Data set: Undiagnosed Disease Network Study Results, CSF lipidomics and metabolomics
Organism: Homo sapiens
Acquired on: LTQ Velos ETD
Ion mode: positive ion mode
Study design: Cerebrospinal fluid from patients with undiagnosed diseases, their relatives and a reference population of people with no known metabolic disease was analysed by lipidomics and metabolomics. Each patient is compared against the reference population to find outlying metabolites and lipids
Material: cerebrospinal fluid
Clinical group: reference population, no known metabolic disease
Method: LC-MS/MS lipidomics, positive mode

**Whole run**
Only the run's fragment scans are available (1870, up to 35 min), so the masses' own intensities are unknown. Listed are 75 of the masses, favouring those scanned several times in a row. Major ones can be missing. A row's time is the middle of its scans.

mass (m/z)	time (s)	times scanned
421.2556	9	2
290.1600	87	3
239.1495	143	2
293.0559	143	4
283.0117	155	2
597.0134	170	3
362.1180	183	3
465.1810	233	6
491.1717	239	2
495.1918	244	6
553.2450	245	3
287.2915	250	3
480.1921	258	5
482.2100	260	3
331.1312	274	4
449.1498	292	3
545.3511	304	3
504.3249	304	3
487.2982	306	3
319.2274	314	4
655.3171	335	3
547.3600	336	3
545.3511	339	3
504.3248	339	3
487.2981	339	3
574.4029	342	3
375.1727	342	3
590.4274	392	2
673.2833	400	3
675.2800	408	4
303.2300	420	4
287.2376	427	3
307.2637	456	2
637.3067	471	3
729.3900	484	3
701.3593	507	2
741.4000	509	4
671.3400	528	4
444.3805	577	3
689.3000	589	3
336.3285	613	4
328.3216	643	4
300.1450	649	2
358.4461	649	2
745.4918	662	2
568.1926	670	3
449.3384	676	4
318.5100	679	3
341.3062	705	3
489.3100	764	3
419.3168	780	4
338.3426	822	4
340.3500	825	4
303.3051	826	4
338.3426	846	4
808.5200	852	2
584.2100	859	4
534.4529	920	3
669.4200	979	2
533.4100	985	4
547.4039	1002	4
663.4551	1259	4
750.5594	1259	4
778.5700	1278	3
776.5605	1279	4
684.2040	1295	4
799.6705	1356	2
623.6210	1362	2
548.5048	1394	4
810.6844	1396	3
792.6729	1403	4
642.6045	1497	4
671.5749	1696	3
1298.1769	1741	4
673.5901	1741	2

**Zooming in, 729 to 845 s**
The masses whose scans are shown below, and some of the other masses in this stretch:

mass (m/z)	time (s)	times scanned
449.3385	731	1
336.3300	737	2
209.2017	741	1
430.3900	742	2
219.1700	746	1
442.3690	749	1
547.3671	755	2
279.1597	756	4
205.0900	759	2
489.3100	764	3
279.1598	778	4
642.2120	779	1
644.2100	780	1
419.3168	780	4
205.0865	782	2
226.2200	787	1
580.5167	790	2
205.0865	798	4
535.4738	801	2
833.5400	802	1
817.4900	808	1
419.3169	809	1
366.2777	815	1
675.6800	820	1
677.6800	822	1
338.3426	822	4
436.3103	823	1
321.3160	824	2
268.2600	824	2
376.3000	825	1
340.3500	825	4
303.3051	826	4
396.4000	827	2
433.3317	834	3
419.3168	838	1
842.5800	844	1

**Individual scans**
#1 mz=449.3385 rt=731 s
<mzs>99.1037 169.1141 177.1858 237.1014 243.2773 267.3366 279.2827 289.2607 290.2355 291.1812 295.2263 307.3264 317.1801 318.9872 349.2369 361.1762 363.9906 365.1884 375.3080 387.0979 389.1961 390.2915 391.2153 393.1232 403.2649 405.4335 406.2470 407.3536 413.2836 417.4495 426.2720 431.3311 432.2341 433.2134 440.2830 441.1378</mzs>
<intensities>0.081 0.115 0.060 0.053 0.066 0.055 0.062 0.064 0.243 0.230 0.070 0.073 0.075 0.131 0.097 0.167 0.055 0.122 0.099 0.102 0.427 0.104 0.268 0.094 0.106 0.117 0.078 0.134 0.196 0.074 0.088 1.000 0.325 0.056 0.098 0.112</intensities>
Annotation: Best ion formula, uncertain: C26H45N2O4+. A better scan would help confirm this.

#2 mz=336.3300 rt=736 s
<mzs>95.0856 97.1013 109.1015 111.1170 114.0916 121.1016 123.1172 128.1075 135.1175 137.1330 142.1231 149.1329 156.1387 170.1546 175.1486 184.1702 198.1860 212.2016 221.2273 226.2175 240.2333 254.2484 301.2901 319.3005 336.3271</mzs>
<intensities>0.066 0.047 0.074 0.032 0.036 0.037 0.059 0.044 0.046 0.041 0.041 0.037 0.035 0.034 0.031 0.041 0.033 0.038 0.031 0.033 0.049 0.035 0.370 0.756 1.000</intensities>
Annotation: Low-mass fragments fit 135.1175 C10H15+, 128.1075 C7H14NO+, 123.1172 C9H15+, 109.1015 C8H13+, 97.1013 C7H13+, 95.0856 C7H11+.

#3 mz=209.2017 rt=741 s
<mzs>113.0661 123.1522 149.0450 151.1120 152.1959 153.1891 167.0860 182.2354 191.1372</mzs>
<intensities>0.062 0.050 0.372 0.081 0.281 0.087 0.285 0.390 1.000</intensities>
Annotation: Unknown.

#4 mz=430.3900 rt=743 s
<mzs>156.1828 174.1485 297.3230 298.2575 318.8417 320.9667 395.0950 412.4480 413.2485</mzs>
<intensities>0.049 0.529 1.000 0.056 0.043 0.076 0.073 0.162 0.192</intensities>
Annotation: Best ion formula, uncertain: C25H52NO4+.

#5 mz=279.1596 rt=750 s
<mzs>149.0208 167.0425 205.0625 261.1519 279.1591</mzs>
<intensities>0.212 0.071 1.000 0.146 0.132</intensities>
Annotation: The ion is C16H23O4+. A better scan would help confirm this. Some main peaks are unassigned, so the spectrum may be mixed.

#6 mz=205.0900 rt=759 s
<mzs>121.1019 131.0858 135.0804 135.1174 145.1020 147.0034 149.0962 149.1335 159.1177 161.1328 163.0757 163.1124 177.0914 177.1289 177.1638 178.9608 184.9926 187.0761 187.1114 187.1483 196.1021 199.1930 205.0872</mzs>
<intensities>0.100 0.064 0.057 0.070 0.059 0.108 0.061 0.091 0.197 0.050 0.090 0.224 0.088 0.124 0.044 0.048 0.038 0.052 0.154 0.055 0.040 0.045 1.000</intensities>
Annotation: No confident match or formula.

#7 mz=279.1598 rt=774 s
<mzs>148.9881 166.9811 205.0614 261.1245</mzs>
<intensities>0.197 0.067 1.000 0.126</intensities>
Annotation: The ion is C16H23O4+. A better scan would help confirm this. Some main peaks are unassigned, so the spectrum may be mixed.

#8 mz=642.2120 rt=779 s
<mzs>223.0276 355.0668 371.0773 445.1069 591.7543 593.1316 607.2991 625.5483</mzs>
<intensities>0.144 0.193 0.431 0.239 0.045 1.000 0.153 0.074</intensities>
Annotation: Likely siloxane background ion. A better scan would help confirm this. Confidence 0.93.

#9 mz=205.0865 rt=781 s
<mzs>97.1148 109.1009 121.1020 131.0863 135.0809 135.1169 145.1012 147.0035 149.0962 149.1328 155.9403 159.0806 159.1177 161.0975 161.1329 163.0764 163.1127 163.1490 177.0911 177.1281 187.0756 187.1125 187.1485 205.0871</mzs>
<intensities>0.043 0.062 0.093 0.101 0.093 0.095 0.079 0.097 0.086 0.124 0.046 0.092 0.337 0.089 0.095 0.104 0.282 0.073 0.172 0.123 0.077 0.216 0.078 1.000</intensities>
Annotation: Best ion formula, uncertain: C12H13O3+. A better scan would help confirm this.

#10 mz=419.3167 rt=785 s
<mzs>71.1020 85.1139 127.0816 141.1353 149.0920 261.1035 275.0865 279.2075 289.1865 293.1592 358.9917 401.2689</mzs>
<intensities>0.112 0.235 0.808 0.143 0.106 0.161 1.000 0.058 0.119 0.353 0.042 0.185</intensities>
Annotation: Best ion formula, uncertain: C26H43O4+. A better scan would help confirm this. Some main peaks are unassigned, so the spectrum may be mixed.

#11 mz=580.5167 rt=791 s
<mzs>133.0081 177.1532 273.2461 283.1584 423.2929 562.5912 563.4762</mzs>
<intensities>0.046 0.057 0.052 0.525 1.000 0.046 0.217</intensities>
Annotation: Best ion formula, uncertain: C32H70NO7+. A better scan would help confirm this. Some main peaks are unassigned, so the spectrum may be mixed.

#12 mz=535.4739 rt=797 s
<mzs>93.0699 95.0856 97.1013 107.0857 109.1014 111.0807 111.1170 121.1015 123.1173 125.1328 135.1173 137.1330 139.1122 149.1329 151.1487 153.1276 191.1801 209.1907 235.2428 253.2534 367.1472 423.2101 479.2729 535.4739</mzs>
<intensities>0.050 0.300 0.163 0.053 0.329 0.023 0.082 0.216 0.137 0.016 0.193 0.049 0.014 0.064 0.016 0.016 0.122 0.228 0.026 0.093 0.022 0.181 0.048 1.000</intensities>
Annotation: Best ion formula, uncertain: C34H63O4+.
Peak assignments: 535.4739 precursor; 253.2534 C17H33O+; 235.2428 C17H31+; 209.1907 C14H25O+; 191.1801 C14H23+; 153.1276 C10H17O+; 151.1487 C11H19+; 149.1329 C11H17+; 139.1122 C9H15O+; 137.1330 C10H17+; 135.1173 C10H15+; 125.1328 C9H17+; 123.1173 C9H15+; 121.1015 C9H13+; 111.1170 C8H15+; 111.0807 C7H11O+; 109.1014 C8H13+; 107.0857 C8H11+; 97.1013 C7H13+; 95.0856 C7H11+; 93.0699 C7H9+

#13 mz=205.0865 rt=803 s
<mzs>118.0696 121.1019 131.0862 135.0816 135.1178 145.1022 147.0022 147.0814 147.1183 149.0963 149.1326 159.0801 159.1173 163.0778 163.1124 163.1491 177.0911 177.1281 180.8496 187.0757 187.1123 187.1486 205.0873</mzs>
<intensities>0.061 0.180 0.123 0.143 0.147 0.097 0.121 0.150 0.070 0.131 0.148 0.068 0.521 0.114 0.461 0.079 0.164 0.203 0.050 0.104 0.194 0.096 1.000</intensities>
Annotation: Best ion formula, uncertain: C12H13O3+. A better scan would help confirm this.

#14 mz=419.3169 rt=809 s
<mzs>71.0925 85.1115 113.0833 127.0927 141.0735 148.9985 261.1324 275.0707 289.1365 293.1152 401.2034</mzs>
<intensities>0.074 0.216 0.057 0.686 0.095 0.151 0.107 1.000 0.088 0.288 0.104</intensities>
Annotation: The ion is C26H43O4+. A better scan would help confirm this. Some main peaks are unassigned, so the spectrum may be mixed.

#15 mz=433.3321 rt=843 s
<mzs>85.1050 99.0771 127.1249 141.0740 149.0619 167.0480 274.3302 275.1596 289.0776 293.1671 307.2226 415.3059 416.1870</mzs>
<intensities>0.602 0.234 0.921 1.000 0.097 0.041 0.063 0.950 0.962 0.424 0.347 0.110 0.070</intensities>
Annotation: Best ion formula, uncertain: C27H45O4+. A better scan would help confirm this. Some main peaks are unassigned, so the spectrum may be mixed.

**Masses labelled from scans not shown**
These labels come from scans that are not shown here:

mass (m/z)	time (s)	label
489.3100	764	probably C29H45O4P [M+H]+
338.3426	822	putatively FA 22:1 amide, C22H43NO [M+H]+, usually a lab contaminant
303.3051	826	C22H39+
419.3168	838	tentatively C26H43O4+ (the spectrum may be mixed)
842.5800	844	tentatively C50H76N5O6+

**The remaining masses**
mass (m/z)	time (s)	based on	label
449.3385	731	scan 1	tentatively C26H45N2O4+
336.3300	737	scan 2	unknown
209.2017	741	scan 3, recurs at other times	unknown (perhaps background, or a peak's tail)
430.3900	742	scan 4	tentatively C25H52NO4+
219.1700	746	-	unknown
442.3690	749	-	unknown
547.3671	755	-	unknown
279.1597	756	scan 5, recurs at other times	probably C16H23O4+ (the spectrum may be mixed) (perhaps background, or a peak's tail)
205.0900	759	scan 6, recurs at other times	unknown (perhaps background, or a peak's tail)
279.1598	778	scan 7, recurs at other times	probably C16H23O4+ (the spectrum may be mixed) (perhaps background, or a peak's tail)
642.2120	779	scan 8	probably a siloxane background ion
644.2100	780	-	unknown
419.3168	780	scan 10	tentatively C26H43O4+ (the spectrum may be mixed)
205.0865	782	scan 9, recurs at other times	tentatively C12H13O3+ (perhaps background, or a peak's tail)
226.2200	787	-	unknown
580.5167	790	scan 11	tentatively C32H70NO7+ (the spectrum may be mixed)
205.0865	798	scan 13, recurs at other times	tentatively C12H13O3+ (perhaps background, or a peak's tail)
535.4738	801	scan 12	tentatively C34H63O4+
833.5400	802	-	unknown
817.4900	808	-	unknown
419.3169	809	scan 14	probably C26H43O4+ (the spectrum may be mixed)
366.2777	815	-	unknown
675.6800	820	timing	probably [2M+H]+ of the molecule that gives 338.3426 (putatively FA 22:1 amide), usually a lab contaminant
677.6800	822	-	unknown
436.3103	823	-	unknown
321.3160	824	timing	probably [M+H-NH3]+ of the molecule that gives 338.3426 (putatively FA 22:1 amide), usually a lab contaminant
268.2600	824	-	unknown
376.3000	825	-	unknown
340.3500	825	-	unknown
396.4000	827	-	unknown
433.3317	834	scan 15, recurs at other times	tentatively C27H45O4+ (the spectrum may be mixed) (perhaps background, or a peak's tail)

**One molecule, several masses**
- At 822 s, 3 masses probably come from one molecule, putatively FA 22:1 amide (C22H43NO), usually a lab contaminant: 338.3426 [M+H]+, 675.6800 [2M+H]+ and 321.3160 [M+H-NH3]+.